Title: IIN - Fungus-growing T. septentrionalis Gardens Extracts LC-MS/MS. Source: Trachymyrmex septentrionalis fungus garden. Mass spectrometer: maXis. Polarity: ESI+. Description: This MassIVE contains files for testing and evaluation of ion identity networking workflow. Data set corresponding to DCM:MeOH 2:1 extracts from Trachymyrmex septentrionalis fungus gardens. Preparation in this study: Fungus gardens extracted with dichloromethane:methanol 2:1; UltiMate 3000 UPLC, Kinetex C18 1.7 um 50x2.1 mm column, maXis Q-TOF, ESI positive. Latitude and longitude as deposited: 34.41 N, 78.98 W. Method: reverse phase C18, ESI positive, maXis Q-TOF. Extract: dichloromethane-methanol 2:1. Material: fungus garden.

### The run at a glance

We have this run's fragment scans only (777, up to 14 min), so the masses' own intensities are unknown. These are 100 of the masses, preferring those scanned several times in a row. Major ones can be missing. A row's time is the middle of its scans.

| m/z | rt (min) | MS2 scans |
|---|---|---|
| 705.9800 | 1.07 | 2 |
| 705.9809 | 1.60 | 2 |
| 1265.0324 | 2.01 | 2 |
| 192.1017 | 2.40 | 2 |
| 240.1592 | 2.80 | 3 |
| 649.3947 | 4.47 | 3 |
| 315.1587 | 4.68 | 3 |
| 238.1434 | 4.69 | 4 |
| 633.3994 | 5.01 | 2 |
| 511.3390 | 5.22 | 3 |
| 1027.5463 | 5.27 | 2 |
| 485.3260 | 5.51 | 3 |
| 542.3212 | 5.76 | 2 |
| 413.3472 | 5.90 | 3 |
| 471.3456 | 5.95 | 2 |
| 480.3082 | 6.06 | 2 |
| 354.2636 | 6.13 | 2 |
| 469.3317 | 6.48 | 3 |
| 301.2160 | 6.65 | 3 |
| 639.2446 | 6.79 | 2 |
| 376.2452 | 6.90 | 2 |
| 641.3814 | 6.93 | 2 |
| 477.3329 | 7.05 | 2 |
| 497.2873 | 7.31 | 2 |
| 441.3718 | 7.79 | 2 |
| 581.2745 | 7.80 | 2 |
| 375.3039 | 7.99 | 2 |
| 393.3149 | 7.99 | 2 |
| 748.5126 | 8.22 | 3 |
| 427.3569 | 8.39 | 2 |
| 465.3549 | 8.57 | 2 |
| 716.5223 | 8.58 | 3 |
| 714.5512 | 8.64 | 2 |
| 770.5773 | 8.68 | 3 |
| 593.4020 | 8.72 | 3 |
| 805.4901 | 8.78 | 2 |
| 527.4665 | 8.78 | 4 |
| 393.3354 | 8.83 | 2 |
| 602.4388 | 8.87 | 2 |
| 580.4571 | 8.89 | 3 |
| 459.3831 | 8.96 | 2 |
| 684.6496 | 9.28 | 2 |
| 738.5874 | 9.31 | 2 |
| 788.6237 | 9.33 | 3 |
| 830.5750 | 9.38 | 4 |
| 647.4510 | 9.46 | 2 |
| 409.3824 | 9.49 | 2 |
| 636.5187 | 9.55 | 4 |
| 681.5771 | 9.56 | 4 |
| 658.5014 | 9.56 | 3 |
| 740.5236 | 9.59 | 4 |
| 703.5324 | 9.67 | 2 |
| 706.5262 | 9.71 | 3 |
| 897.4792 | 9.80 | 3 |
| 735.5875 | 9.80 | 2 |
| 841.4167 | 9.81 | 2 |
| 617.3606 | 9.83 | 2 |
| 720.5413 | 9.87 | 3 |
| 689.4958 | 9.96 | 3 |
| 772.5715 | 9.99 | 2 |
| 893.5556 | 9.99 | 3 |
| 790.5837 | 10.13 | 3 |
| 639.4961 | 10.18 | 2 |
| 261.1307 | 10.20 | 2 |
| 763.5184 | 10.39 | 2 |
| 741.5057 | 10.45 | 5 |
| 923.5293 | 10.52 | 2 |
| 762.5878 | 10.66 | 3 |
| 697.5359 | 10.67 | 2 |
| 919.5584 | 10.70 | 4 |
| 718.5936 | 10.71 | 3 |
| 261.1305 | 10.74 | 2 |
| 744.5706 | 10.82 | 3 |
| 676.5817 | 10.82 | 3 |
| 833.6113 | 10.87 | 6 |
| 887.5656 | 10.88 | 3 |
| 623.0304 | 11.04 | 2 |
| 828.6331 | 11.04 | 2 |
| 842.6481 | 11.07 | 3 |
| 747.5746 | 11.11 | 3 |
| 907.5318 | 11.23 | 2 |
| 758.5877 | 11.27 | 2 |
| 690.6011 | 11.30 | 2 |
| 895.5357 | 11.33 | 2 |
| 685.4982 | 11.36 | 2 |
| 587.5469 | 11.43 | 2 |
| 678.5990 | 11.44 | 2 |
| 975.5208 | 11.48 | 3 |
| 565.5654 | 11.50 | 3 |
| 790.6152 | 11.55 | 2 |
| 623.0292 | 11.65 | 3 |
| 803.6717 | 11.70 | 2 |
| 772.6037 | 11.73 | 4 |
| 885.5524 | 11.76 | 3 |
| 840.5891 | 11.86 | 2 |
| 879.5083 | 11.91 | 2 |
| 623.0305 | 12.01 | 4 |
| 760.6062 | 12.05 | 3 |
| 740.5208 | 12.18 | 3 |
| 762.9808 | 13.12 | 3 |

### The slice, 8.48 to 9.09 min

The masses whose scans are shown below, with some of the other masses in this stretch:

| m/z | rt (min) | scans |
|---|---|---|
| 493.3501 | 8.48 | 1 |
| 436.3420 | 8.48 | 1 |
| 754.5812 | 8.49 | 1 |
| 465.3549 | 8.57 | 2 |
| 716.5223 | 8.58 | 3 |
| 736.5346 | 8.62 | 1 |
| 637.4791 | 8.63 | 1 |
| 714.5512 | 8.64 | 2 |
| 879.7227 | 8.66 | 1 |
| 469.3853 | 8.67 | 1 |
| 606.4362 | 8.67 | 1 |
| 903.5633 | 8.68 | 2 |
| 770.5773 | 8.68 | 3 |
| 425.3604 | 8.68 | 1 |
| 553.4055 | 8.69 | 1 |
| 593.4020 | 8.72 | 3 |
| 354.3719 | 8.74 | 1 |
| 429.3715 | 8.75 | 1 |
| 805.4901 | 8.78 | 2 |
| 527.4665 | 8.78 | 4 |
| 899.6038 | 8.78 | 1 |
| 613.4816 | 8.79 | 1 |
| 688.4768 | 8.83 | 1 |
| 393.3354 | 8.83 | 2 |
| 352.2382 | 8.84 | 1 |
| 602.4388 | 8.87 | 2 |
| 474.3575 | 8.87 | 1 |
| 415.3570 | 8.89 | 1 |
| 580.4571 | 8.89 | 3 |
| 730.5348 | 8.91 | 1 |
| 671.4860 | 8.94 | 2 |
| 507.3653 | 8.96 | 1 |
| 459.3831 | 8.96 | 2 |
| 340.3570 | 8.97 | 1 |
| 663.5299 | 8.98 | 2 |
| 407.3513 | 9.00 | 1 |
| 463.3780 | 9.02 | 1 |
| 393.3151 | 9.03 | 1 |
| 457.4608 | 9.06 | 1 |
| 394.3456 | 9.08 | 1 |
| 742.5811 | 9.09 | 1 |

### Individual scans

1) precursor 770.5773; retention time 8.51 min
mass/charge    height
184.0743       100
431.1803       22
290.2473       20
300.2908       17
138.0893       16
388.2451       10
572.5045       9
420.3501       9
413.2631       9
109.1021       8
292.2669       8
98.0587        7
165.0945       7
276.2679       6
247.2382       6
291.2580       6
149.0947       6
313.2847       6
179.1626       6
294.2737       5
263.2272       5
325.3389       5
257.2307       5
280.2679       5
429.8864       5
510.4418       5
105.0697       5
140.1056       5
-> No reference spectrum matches. No confident formula. Fragments with one fitting formula: 109.1021 C8H13+, 105.0697 C8H9+.

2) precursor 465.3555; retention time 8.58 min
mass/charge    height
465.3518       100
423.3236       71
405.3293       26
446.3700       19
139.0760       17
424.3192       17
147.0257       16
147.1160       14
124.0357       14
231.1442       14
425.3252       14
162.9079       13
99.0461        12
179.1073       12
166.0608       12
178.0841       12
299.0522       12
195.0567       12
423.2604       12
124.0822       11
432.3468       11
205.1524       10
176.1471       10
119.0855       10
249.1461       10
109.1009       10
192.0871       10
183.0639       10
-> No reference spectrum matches. No confident formula. Fragments with one fitting formula: 119.0855 C9H11+, 109.1009 C8H13+.

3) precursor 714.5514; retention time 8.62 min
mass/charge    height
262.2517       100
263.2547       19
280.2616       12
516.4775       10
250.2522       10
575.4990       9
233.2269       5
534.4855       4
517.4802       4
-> A weak lead: HexCer 34:2;O3, C40H75NO9, [M+H]+.
Annotated peaks: 233.2269 = C17H29+; 250.2522 = C17H32N+; 262.2517 = C18H32N+; 280.2616 = C18H34NO+; 516.4775 = C34H62NO2+; 534.4855 = C34H64NO3+; 575.4990 = C37H67O4+

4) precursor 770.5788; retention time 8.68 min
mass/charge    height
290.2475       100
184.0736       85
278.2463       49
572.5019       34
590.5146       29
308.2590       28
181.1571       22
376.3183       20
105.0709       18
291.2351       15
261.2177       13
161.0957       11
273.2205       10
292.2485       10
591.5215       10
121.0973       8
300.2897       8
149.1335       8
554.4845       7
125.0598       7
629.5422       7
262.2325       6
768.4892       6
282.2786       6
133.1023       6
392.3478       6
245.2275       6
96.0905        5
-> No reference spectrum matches. No confident formula. Losses from the precursor: C6H12O6 to 590.5146. Fragments with one fitting formula: 149.1335 C11H17+, 133.1023 C10H13+, 105.0709 C8H9+.

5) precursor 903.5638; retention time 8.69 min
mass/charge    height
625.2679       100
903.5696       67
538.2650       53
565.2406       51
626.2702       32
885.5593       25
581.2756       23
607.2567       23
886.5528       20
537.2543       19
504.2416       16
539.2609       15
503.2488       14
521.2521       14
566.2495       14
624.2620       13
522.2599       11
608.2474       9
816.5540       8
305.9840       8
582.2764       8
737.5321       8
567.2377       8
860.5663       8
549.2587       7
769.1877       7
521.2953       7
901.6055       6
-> Best ion formula, uncertain: C55H75N4O7+. This spectrum alone may not be enough to confirm it.
Candidates for C55H74N4O7 [M+H]+, with the chance of each: C=Cc1c(C)c2cc3nc(c4c5nc(cc6[nH]c(cc1[nH]2)c(C)c6CC)C(C)=C5C(=O)OC4(O)C(=O)OC)C(CCC(=O)OCC=C(C)CCCC(C)CCCC(C)CCCC(C)C)C3C, p=0.10; something else, p=0.90
Annotated peaks: 503.2488 = C25H35N4O7+; 565.2406 = C33H33N4O5+; 566.2495 = C35H36NO6+; 567.2377 = C35H35O7+; 581.2756 = C34H37N4O5+; 607.2567 = C35H35N4O6+; 625.2679 = C35H37N4O7+; 885.5593 = C55H73N4O6+ loss of H2O; 903.5696 = C55H75N4O7+ (precursor)

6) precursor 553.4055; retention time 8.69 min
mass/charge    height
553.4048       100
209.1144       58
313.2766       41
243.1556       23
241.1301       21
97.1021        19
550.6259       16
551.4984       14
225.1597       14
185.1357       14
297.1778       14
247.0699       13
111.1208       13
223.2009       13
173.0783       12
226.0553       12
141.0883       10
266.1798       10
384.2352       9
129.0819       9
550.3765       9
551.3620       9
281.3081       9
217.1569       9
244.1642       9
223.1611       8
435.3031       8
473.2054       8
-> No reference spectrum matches. No confident formula. Fragments with one fitting formula: 97.1021 C7H13+.

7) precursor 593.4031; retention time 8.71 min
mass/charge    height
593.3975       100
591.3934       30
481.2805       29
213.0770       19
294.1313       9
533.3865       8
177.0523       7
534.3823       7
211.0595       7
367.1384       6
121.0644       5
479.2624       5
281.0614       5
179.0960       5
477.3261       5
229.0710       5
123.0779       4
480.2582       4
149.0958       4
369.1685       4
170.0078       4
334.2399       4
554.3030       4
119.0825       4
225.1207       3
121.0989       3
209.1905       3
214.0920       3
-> Ion formula C32H58NaO8+; adduct and structure open. A better scan would help confirm this.
Annotated peaks: 121.0644 = C8H9O+; 123.0779 = C6H12NaO+; 149.0958 = C10H13O+; 177.0523 = C8H10NaO3+; 209.1905 = C14H25O+; 211.0595 = C10H11O5+; 213.0770 = C10H13O5+; 229.0710 = C10H13O6+; 367.1384 = C16H24NaO8+; 479.2624 = C24H40NaO8+; 481.2805 = C24H42NaO8+; 533.3865 = C32H53O6+

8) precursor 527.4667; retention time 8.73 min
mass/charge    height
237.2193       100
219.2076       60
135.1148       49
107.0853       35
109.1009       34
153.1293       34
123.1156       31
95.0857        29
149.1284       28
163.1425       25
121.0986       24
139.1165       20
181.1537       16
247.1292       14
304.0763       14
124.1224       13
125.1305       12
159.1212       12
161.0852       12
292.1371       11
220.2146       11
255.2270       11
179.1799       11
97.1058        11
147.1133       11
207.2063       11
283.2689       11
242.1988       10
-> Best ion formula, uncertain: C32H63O5+. Much of the strong signal is not assigned to this ion.

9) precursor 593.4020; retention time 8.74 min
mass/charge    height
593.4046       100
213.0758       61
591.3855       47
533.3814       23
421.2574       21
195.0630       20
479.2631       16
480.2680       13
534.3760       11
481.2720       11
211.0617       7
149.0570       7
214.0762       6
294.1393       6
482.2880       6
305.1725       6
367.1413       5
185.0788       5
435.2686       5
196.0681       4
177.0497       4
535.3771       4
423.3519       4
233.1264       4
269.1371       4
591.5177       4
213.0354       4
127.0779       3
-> [M+Na]+ of C32H58O8; best candidate, uncertain: tris(2-ethylhexyl) 2-acetyloxypropane-1,2,3-tricarboxylate, CCCCC(CC)COC(=O)CC(CC(=O)OCC(CC)CCCC)(OC(C)=O)C(=O)OCC(CC)CCCC. Likely class: Carboxylic acids and derivatives.
Candidates for C32H58O8 [M+Na]+, with the chance of each: tris(2-ethylhexyl) 2-acetyloxypropane-1,2,3-tricarboxylate, CCCCC(CC)COC(=O)CC(CC(=O)OCC(CC)CCCC)(OC(C)=O)C(=O)OCC(CC)CCCC, p=0.55; CC(=O)OC(CC(=O)OCCCCCC(C)C)(CC(=O)OCCCCCC(C)C)C(=O)OCCCCCC(C)C, p=0.06; something else, p=0.39
Annotated peaks: 149.0570 = C7H10NaO2+; 185.0788 = C7H14NaO4+; 195.0630 = C8H12NaO4+; 211.0617 = C10H11O5+; 213.0354 = C7H10NaO6+; 213.0758 = C10H13O5+; 421.2574 = C22H38NaO6+; 435.2686 = C23H40NaO6+; 479.2631 = C24H40NaO8+; 533.3814 = C30H54NaO6+ loss of C2H4O2; 593.4046 = C32H58NaO8+ (precursor)

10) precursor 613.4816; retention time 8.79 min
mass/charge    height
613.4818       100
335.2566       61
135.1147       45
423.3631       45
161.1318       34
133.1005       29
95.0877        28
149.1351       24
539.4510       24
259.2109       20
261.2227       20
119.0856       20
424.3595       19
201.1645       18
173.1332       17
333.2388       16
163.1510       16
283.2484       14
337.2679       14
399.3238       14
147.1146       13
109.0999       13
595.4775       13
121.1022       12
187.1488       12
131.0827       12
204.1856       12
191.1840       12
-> Best ion formula, uncertain: C39H65O5+.
Annotated peaks: 109.0999 = C8H13+; 119.0856 = C9H11+; 121.1022 = C9H13+; 133.1005 = C10H13+; 161.1318 = C12H17+; 173.1332 = C13H17+; 187.1488 = C14H19+; 201.1645 = C15H21+; 261.2227 = C18H29O+; 335.2566 = C21H35O3+; 399.3238 = C27H43O2+; 423.3631 = C30H47O+; 613.4818 = C39H65O5+ (precursor)

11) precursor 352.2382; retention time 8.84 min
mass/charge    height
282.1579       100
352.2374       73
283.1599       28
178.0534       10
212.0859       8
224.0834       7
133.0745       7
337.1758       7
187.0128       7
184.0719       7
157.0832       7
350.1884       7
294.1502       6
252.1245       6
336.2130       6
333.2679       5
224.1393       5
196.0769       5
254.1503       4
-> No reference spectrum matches. Candidate ion formulas, none certain: C22H30N3O+, score 0.14.

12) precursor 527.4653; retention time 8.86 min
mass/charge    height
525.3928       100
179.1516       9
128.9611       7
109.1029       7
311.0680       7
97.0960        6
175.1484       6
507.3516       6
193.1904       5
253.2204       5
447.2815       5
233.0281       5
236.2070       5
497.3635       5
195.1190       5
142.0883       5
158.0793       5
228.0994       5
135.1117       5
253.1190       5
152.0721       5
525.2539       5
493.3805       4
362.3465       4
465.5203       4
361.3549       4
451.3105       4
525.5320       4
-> Ion formula C32H63O5+; adduct and structure open. A better scan would help confirm this. Much of the strong signal is not assigned to this ion.

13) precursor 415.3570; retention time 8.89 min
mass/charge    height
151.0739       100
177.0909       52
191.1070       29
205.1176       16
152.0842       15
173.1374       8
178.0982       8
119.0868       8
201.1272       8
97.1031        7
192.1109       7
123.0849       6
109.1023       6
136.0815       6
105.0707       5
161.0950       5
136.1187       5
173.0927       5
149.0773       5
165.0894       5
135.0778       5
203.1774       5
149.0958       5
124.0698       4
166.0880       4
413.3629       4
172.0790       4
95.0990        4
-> Ion formula C28H47O2+; adduct and structure open.
Candidates for C28H46O2 [M+H]+, with the chance of each: CC(C)=CCCC(C)CCCC(C)CCCC1(C)CCc2cc(O)c(C)c(C)c2O1, p=0.14; CC(C)=CCCC(C)CCCC(C)CCCC1(C)CCc2c(C)c(O)cc(C)c2O1, p=0.07; something else, p=0.79
Annotated peaks: 105.0707 = C8H9+; 109.1023 = C8H13+; 119.0868 = C9H11+; 149.0958 = C10H13O+; 151.0739 = C9H11O2+; 161.0950 = C11H13O+; 177.0909 = C11H13O2+; 191.1070 = C12H15O2+; 201.1272 = C14H17O+

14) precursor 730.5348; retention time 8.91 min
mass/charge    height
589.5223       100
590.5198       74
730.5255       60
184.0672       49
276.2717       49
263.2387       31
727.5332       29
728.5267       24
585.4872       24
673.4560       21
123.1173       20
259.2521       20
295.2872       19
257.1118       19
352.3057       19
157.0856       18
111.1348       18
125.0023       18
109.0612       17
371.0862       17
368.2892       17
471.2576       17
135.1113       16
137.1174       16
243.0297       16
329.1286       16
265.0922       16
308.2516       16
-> PE 35:2, C40H76NO8P, [M+H]+; phosphatidylethanolamine by its class-specific fragments. Only the total of carbons and double bonds is known.
Annotated peaks: 123.1173 = C9H15+; 157.0856 = C8H13O3+; 263.2387 = C18H31O+; 329.1286 = C19H22O3P+; 368.2892 = C18H43NO4P+; 585.4872 = C38H65O4+; 589.5223 = C38H69O4+

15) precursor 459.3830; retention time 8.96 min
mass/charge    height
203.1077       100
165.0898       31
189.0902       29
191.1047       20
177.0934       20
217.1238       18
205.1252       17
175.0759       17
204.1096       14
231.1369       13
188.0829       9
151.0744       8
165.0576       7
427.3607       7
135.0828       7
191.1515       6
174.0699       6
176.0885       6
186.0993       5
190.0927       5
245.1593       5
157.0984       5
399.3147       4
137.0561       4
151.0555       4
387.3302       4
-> Best ion formula, uncertain: C30H51O3+.
Annotated peaks: 151.0555 = C12H7+; 151.0744 = C9H11O2+; 165.0898 = C10H13O2+; 175.0759 = C11H11O2+; 189.0902 = C12H13O2+; 203.1077 = C13H15O2+; 217.1238 = C14H17O2+; 231.1369 = C15H19O2+

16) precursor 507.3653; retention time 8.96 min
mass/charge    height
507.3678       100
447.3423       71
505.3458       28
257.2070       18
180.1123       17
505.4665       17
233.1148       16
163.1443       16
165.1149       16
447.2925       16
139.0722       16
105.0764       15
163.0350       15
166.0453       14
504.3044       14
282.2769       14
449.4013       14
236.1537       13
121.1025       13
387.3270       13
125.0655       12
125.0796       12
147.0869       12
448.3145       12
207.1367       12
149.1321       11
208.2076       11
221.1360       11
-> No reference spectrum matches. No confident formula. Losses from the precursor: C2H4O2 to 447.3423. Fragments with one fitting formula: 149.1321 C11H17+.

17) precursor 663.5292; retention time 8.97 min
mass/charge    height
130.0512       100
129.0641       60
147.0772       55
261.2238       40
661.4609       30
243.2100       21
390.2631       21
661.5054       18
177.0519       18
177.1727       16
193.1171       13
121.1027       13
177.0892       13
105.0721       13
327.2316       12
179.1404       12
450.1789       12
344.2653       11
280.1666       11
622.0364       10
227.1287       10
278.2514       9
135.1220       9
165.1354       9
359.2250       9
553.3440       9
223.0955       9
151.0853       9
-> Best ion formula, uncertain: C39H71N2O6+. This spectrum alone may not be enough to confirm it.
Annotated peaks: 147.0772 = C5H11N2O3+; 151.0853 = C8H11N2O+; 177.0519 = C5H9N2O5+; 179.1404 = C7H19N2O3+; 193.1171 = C7H17N2O4+; 223.0955 = C12H15O4+; 227.1287 = C12H19O4+; 243.2100 = C18H27+; 327.2316 = C22H31O2+; 390.2631 = C23H36NO4+

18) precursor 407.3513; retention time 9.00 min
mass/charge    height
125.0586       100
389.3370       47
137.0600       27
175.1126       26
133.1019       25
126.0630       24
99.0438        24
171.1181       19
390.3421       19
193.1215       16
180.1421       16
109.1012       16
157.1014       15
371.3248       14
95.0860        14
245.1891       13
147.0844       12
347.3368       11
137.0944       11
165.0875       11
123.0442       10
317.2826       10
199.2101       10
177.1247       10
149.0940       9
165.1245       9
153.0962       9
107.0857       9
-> Best ion formula, uncertain: C26H47O3+.
Annotated peaks: 95.0860 = C7H11+; 99.0438 = C5H7O2+; 107.0857 = C8H11+; 109.1012 = C8H13+; 123.0442 = C7H7O2+; 125.0586 = C7H9O2+; 133.1019 = C10H13+; 137.0600 = C8H9O2+; 157.1014 = C12H13+; 171.1181 = C13H15+; 175.1126 = C12H15O+; 193.1215 = C12H17O2+; 317.2826 = C22H37O+ loss of C4H10O2

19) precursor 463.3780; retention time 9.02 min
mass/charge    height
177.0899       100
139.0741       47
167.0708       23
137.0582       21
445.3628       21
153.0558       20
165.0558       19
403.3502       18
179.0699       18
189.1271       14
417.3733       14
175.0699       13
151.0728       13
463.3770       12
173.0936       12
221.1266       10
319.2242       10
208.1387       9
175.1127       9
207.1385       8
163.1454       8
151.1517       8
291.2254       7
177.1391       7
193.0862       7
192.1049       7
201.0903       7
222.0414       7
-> Best ion formula, uncertain: C29H51O4+.
Candidates for C29H50O4 [M+H]+, with the chance of each: Alpha-Tocospiro A, CC(=O)C1(O)C(C)=C(C)C(=O)C12CCC(C)(CCCC(C)CCCC(C)CCCC(C)C)O2, p=0.19; CC(=O)C12OC(C)(CCCC(C)CCCC(C)CCCC(C)C)CCC1(O)C(=O)C(C)=C2C, p=0.06; something else, p=0.75
Annotated peaks: 139.0741 = C8H11O2+; 153.0558 = C8H9O3+; 165.0558 = C9H9O3+; 167.0708 = C9H11O3+; 175.1127 = C12H15O+; 177.0899 = C11H13O2+; 179.0699 = C10H11O3+; 189.1271 = C13H17O+; 193.0862 = C11H13O3+; 201.0903 = C13H13O2+; 207.1385 = C13H19O2+; 319.2242 = C20H31O3+; 417.3733 = C28H49O2+ loss of CH2O2; 463.3770 = C29H51O4+ (precursor)

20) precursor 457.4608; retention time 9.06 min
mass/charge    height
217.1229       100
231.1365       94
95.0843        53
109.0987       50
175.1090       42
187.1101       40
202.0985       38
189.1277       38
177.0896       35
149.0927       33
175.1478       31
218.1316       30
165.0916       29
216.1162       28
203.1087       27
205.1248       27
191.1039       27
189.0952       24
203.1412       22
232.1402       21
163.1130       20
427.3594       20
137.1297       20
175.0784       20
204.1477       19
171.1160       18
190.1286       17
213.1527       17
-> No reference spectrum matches. Candidate ion formulas, none certain: C29H61O3+, score 0.46.

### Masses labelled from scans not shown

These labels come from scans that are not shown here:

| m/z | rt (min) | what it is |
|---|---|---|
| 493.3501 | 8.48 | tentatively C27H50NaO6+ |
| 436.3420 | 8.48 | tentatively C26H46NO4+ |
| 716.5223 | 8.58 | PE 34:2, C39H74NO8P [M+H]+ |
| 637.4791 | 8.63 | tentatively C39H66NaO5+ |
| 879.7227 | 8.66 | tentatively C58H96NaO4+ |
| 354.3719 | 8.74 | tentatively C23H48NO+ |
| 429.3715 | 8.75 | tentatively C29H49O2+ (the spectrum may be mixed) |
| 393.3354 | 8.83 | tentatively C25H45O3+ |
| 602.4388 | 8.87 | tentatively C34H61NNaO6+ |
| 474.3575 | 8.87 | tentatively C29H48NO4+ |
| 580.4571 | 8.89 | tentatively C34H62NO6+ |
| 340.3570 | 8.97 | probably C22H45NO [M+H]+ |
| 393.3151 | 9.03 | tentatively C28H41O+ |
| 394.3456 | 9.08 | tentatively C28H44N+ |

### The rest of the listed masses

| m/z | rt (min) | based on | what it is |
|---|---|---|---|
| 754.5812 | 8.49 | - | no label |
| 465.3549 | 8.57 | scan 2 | no label |
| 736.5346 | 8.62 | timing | probably [M+Na]+ of the molecule that gives 714.5512 (tentatively HexCer 34:2;O3) |
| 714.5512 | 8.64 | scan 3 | tentatively HexCer 34:2;O3, C40H75NO9 [M+H]+ |
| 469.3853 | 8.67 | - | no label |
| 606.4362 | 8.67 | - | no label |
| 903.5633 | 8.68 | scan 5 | tentatively C55H75N4O7+ |
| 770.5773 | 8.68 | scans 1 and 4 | no label |
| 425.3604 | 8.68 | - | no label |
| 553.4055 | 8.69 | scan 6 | no label |
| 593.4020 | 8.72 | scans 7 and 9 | tentatively tris(2-ethylhexyl) 2-acetyloxypropane-1,2,3-tricarboxylate, C32H58O8 [M+Na]+, usually a lab contaminant |
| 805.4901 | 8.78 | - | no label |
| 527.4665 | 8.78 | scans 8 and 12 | tentatively C32H63O5+ (the spectrum may be mixed) |
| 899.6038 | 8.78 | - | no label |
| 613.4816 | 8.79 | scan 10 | tentatively C39H65O5+ |
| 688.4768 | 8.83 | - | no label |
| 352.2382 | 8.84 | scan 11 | no label |
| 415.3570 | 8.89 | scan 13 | C28H47O2+ |
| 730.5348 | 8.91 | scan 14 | PE 35:2, C40H76NO8P [M+H]+ |
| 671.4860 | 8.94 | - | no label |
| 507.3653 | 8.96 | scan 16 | no label |
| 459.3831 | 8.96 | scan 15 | tentatively C30H51O3+ |
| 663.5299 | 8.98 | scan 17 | tentatively C39H71N2O6+ |
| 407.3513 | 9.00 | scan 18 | tentatively C26H47O3+ |
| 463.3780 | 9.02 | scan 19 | tentatively C29H51O4+ |
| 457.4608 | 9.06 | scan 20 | no label |
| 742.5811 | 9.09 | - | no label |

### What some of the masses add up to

- At 8.64 min, 2 masses probably come from one molecule, tentatively HexCer 34:2;O3 (C40H75NO9): 714.5512 [M+H]+ and 736.5346 [M+Na]+.